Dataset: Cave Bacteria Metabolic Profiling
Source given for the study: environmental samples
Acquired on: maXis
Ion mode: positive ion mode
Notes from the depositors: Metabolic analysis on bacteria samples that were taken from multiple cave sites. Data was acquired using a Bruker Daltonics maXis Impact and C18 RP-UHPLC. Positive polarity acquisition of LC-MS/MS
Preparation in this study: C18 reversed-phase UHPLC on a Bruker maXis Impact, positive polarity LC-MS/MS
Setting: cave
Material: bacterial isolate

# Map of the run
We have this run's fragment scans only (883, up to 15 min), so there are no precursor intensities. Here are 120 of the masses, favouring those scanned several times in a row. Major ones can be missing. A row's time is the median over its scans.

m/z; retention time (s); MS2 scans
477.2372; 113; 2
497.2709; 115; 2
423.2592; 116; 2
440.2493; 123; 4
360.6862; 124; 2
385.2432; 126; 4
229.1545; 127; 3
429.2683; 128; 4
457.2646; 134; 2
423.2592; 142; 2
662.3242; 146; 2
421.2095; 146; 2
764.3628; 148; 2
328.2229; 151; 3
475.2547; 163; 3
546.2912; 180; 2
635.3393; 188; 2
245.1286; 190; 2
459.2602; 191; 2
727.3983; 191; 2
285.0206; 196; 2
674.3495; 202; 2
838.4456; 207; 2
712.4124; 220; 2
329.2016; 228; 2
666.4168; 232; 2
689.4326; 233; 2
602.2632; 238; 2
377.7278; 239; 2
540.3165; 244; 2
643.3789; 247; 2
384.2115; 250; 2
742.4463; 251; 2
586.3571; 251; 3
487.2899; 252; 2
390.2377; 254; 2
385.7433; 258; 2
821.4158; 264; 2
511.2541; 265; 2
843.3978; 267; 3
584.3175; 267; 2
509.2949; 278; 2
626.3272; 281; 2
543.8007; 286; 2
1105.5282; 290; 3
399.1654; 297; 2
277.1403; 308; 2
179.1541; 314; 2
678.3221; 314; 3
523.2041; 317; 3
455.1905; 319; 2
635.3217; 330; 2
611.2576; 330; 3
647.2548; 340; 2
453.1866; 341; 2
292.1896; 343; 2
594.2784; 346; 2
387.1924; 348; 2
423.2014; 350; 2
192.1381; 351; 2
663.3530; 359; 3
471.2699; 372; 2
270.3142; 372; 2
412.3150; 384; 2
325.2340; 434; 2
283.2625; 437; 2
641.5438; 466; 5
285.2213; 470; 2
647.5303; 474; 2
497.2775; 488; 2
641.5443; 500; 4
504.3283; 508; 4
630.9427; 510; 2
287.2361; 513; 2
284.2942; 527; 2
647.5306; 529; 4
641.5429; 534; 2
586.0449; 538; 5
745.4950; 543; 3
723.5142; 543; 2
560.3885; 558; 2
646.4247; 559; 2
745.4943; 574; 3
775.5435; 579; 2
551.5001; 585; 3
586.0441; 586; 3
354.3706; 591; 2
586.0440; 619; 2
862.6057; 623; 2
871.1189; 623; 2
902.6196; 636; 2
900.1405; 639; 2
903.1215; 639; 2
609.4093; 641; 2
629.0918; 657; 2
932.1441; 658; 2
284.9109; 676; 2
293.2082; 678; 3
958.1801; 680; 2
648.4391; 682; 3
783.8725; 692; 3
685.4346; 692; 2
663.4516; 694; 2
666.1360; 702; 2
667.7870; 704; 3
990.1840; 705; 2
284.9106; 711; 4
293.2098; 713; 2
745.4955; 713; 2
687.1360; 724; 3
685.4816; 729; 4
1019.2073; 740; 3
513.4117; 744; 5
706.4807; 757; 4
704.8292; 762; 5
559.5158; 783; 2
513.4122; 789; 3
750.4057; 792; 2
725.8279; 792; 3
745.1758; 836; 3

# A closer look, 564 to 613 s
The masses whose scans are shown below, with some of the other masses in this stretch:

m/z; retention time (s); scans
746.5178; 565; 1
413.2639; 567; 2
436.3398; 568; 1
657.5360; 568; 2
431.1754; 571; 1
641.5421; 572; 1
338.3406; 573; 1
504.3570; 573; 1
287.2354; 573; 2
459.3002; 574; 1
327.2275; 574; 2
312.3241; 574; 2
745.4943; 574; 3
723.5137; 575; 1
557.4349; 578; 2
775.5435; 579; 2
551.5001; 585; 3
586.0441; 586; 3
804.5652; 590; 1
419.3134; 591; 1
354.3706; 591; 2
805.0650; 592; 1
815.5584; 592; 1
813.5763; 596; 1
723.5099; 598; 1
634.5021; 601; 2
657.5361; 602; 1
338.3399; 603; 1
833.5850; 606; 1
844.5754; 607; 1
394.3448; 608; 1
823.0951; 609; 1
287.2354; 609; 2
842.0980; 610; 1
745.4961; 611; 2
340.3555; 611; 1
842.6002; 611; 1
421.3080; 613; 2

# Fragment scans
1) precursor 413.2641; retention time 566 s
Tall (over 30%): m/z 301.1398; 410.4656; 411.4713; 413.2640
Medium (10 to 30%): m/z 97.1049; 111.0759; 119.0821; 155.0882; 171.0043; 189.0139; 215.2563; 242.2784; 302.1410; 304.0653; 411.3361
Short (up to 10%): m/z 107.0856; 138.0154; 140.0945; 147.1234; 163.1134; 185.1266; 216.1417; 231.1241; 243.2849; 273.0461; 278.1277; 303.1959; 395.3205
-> Best ion formula, uncertain: C24H38NaO4+.

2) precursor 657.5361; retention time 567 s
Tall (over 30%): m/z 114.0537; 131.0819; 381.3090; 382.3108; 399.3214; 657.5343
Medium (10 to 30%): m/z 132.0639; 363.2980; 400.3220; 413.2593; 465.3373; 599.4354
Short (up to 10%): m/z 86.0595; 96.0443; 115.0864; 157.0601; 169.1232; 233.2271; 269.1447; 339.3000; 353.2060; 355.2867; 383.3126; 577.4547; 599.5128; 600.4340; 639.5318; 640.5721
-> Best ion formula, uncertain: C37H73N2O7+. A better scan would help confirm this. Estimated probability 0.72.
Assigned peaks: 86.0595 C4H8NO+; 96.0443 C5H6NO+; 114.0537 C5H8NO2+; 115.0864 C5H11N2O+; 131.0819 C5H11N2O2+; 132.0639 C5H10NO3+; 157.0601 C6H9N2O3+; 169.1232 C10H17O2+; 233.2271 C17H29+; 339.3000 C20H39N2O2+; 353.2060 C18H29N2O5+; 355.2867 C21H39O4+; 381.3090 C22H41N2O3+; 399.3214 C22H43N2O4+; 577.4547 C34H61N2O5+; 639.5318 C37H71N2O6+ (loss of H2O); 657.5343 C37H73N2O7+ (precursor)

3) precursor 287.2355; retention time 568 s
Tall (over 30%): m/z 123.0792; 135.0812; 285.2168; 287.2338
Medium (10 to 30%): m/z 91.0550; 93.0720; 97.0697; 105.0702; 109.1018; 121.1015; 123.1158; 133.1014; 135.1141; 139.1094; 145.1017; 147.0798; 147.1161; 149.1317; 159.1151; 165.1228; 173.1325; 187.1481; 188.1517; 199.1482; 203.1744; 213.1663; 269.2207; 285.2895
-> Best ion formula, uncertain: C20H31O+. Estimated probability 0.86.
Structure candidates for C20H32O2 [M+H-H2O]+, most likely first: Agatholal, C=C1CCC2C(C)(C=O)CCCC2(C)C1CCC(C)=CCO: 14%; none of these: 86%
Assigned peaks: 91.0550 C7H7+; 105.0702 C8H9+; 109.1018 C8H13+; 121.1015 C9H13+; 123.0792 C8H11O+; 123.1158 C9H15+; 133.1014 C10H13+; 135.0812 C9H11O+; 145.1017 C11H13+; 147.0798 C10H11O+; 147.1161 C11H15+; 149.1317 C11H17+; 159.1151 C12H15+; 173.1325 C13H17+; 187.1481 C14H19+; 199.1482 C15H19+ (loss of C5H12O); 213.1663 C16H21+ (loss of C4H10O); 287.2338 C20H31O+ (precursor)

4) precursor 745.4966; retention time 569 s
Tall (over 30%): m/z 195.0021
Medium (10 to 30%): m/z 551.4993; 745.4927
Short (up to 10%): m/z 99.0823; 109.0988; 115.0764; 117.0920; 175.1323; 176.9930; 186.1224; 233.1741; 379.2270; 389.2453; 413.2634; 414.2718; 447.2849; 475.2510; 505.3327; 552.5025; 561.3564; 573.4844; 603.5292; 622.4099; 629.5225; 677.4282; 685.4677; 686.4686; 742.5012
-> Best ion formula, uncertain: C38H75NaO10P+.
Assigned peaks: 115.0764 C6H11O2+; 117.0920 C6H13O2+; 175.1323 C9H19O3+; 195.0021 C3H9NaO6P+; 233.1741 C12H25O4+; 413.2634 C19H42O7P+; 745.4927 C38H75NaO10P+ (precursor)

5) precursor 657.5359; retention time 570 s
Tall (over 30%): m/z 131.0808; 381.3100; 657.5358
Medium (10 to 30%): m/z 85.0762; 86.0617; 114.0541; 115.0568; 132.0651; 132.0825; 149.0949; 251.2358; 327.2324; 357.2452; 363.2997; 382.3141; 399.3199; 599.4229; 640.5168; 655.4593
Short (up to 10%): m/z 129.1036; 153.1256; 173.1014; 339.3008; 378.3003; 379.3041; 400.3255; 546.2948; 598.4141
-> Best ion formula, uncertain: C37H73N2O7+. A better scan would help confirm this. Estimated probability 0.74.
Assigned peaks: 85.0762 C4H9N2+; 86.0617 C4H8NO+; 114.0541 C5H8NO2+; 129.1036 C6H13N2O+; 131.0808 C5H11N2O2+; 132.0651 C5H10NO3+; 149.0949 C10H13O+; 251.2358 C17H31O+; 327.2324 C22H31O2+; 379.3041 C20H43O6+; 381.3100 C22H41N2O3+; 399.3199 C22H43N2O4+; 640.5168 C37H70NO7+ (loss of NH3); 657.5358 C37H73N2O7+ (precursor)

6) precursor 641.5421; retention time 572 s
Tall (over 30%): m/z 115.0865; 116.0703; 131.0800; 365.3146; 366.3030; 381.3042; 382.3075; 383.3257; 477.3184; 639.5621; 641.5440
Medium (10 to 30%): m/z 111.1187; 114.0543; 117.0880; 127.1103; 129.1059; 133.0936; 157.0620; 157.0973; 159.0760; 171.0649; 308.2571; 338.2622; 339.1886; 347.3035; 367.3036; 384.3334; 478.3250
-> Best ion formula, uncertain: C37H73N2O6+. A better scan would help confirm this. Estimated probability 0.71.
Assigned peaks: 111.1187 C8H15+; 114.0543 C5H8NO2+; 115.0865 C5H11N2O+; 116.0703 C5H10NO2+; 127.1103 C8H15O+; 131.0800 C5H11N2O2+; 157.0620 C6H9N2O3+; 157.0973 C7H13N2O2+; 159.0760 C6H11N2O3+; 171.0649 C8H11O4+; 308.2571 C19H34NO2+; 365.3146 C22H41N2O2+; 366.3030 C22H40NO3+; 381.3042 C23H41O4+; 383.3257 C22H43N2O3+; 641.5440 C37H73N2O6+ (precursor)

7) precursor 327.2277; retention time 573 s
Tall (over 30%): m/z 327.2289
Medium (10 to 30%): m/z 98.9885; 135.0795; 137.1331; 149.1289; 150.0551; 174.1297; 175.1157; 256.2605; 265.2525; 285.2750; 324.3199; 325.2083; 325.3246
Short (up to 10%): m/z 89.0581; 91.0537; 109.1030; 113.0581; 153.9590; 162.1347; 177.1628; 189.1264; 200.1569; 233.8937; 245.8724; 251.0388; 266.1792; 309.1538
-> Best ion formula, uncertain: C20H32NaO2+. This ion alone may not settle the call.

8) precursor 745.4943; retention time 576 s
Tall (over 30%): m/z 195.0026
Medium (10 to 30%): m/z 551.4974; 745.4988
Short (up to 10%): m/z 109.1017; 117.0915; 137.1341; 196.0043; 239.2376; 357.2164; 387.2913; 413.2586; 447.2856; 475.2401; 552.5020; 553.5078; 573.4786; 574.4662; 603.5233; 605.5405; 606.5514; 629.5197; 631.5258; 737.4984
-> C38H75NaO10P+; most likely C38H75O10P as [M+Na]+. No structure assigned. Estimated probability 0.87. Class: Glycerophospholipids.
Assigned peaks: 195.0026 C3H9NaO6P+; 745.4988 C38H75NaO10P+ (precursor)

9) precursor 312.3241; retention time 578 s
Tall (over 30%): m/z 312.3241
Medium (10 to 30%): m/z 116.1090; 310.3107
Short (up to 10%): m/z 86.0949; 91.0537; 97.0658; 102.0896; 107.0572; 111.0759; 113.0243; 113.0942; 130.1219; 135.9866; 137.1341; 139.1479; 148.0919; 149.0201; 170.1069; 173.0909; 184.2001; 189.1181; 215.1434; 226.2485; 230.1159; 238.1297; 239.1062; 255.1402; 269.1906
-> Best ion formula, uncertain: C20H42NO+. A better scan would help confirm this.

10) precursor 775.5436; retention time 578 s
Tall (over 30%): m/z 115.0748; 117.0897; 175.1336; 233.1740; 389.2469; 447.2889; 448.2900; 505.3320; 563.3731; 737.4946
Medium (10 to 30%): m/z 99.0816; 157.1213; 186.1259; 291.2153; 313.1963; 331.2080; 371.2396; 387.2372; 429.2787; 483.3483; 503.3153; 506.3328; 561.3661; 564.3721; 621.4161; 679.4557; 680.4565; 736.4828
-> Best ion formula, uncertain: C42H80O10P+. A better scan would help confirm this. Estimated probability 0.71.
Assigned peaks: 99.0816 C6H11O+; 115.0748 C6H11O2+; 117.0897 C6H13O2+; 157.1213 C9H17O2+; 175.1336 C9H19O3+; 233.1740 C12H25O4+; 291.2153 C15H31O5+; 387.2372 C20H35O7+; 429.2787 C23H42O5P+; 447.2889 C23H44O6P+; 503.3153 C26H48O7P+; 621.4161 C32H62O9P+; 679.4557 C35H68O10P+ (loss of C7H12)

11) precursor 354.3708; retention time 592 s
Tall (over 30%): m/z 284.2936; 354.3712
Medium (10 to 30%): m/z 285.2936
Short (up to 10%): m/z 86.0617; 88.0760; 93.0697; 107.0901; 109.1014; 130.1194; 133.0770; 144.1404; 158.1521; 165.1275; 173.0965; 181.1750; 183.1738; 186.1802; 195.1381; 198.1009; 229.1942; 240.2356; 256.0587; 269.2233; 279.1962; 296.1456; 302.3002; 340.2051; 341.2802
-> Best ion formula, uncertain: C23H48NO+.

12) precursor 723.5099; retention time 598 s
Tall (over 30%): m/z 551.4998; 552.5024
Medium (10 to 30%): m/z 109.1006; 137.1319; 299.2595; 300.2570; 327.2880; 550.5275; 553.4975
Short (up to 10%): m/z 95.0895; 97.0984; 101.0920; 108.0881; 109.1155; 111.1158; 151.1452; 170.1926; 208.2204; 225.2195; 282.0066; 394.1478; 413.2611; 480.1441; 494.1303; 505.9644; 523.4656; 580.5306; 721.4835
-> Best ion formula, uncertain: C38H76O10P+.
Assigned peaks: 109.1006 C8H13+; 111.1158 C8H15+; 137.1319 C10H17+; 225.2195 C15H29O+; 299.2595 C18H35O3+; 327.2880 C20H39O3+

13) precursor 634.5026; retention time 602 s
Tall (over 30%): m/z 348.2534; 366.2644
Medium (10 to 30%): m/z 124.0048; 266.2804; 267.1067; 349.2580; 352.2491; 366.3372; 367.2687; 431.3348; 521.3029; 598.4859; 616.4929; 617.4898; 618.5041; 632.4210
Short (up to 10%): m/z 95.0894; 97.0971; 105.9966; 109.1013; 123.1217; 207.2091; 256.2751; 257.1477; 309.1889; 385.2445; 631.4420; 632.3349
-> Mass differences fit H2O to 616.4929, 2 H2O to 598.4859. Formula candidates: C38H68NO6+, score 0.70. The first would be C38H67NO6 as [M+H]+. Assuming C38H68NO6+: assigned ions: 616.4929 C38H66NO5+, 598.4859 C38H64NO4+, 431.3348 C24H47O6+, 366.3372 C23H44NO2+, 366.2644 C21H36NO4+, 352.2491 C20H34NO4+, 348.2534 C21H34NO3+, 207.2091 C15H27+, 109.1013 C8H13+. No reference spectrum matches.

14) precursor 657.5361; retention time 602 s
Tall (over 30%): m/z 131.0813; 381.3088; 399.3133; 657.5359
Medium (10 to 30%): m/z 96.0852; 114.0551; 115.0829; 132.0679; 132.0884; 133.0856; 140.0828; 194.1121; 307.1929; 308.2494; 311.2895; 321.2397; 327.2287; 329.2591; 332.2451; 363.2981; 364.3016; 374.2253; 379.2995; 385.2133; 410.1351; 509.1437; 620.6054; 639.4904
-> Best ion formula, uncertain: C37H73N2O7+. A better scan would help confirm this. Estimated probability 0.74.
Assigned peaks: 114.0551 C5H8NO2+; 131.0813 C5H11N2O2+; 307.1929 C18H27O4+; 329.2591 C21H33N2O+; 332.2451 C17H34NO5+; 381.3088 C22H41N2O3+; 399.3133 C23H43O5+; 657.5359 C37H73N2O7+ (precursor)

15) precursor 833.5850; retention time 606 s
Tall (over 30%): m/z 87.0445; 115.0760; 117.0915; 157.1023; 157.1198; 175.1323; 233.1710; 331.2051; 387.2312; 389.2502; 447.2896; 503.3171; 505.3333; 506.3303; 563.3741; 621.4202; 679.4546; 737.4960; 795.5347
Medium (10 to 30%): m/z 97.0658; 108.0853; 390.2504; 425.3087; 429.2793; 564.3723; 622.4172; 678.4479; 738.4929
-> By mass alone: 87.0445 C4H7O2+. No formula scored well. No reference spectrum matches.

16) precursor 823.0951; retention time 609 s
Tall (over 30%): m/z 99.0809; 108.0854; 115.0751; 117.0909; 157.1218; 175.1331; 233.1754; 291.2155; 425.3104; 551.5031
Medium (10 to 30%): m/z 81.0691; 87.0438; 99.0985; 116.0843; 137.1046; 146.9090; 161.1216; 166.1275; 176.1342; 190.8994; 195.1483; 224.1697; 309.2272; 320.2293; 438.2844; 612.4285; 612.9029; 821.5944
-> By mass alone: 87.0438 C4H7O2+. No formula scored well. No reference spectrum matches.

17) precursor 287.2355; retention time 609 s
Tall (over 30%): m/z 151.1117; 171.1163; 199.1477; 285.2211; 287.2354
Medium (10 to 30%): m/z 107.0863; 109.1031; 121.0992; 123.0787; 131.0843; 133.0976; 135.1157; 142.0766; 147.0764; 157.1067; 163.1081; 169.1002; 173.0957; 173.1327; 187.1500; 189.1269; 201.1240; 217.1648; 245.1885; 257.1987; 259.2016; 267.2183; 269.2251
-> Best ion formula, uncertain: C20H31O+. Estimated probability 0.87.
Structure candidates for C20H30O [M+H]+, most likely first: Dextropimarinal, C=CC1(C)C=C2CCC3C(C)(C=O)CCCC3(C)C2CC1: 7%; Neoabietal, CC(C)=C1C=C2CCC3C(C)(C=O)CCCC3(C)C2CC1: 6%; none of these: 87%
Assigned peaks: 107.0863 C8H11+; 109.1031 C8H13+; 123.0787 C8H11O+; 131.0843 C10H11+; 135.1157 C10H15+; 151.1117 C10H15O+; 171.1163 C13H15+; 173.0957 C12H13O+; 173.1327 C13H17+; 187.1500 C14H19+; 189.1269 C13H17O+ (loss of C7H14); 199.1477 C15H19+ (loss of C5H12O); 245.1885 C17H25O+ (loss of C3H6); 269.2251 C20H29+ (loss of H2O); 287.2354 C20H31O+ (precursor)

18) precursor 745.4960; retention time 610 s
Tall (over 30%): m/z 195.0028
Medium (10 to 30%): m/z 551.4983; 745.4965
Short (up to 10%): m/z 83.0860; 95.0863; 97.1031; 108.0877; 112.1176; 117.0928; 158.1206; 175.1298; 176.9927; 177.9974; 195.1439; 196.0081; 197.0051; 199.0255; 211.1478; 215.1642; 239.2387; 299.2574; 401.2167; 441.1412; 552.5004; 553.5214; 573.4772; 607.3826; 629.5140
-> Best ion formula, uncertain: C38H75NaO10P+.
Assigned peaks: 83.0860 C6H11+; 195.0028 C3H9NaO6P+; 553.5214 C35H69O4+; 745.4965 C38H75NaO10P+ (precursor)

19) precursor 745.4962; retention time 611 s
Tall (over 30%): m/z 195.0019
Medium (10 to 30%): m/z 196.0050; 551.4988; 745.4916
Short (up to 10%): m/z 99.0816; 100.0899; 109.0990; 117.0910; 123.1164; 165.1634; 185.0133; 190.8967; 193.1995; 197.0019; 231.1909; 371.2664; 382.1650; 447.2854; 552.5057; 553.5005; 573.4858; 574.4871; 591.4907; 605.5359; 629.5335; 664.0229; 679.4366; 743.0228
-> Best ion formula, uncertain: C38H75NaO10P+. Estimated probability 0.84. Class: Glycerophospholipids.
Assigned peaks: 99.0816 C6H11O+; 117.0910 C6H13O2+; 371.2664 C19H41NaO3P+; 745.4916 C38H75NaO10P+ (precursor)

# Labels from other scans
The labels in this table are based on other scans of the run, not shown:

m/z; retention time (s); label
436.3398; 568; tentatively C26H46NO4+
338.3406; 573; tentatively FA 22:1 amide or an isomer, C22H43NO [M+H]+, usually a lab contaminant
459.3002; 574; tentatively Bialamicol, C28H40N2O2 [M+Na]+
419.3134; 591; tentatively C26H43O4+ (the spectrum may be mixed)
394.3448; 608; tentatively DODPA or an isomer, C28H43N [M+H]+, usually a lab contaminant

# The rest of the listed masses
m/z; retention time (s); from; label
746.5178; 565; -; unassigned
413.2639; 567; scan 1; tentatively C24H38NaO4+
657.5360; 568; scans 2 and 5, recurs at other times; tentatively C37H73N2O7+ (perhaps background, or a peak's tail)
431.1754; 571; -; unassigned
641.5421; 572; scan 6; tentatively C37H73N2O6+
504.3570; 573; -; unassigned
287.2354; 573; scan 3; tentatively C20H31O+
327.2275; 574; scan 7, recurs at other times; tentatively C20H32NaO2+ (perhaps background, or a peak's tail)
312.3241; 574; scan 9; tentatively C20H42NO+
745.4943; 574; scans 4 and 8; probably C38H75O10P [M+Na]+
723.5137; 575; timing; probably [M+H]+ of the molecule that gives 745.4943 (C38H75O10P)
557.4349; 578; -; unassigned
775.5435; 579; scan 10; tentatively C42H80O10P+
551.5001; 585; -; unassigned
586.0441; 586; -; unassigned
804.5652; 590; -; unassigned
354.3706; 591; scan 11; tentatively C23H48NO+
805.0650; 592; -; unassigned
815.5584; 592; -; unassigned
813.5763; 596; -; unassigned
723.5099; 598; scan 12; tentatively C38H76O10P+
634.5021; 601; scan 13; unassigned
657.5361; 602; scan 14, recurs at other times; tentatively C37H73N2O7+ (perhaps background, or a peak's tail)
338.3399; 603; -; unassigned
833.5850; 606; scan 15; unassigned
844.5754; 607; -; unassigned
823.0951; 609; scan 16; unassigned
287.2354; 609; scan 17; tentatively C20H31O+
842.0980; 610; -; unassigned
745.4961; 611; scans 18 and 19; tentatively C38H75NaO10P+
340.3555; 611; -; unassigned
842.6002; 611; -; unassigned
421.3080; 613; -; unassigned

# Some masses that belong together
- At 574 s, 2 masses probably come from one molecule, C38H75O10P: 745.4943 [M+Na]+ and 723.5137 [M+H]+.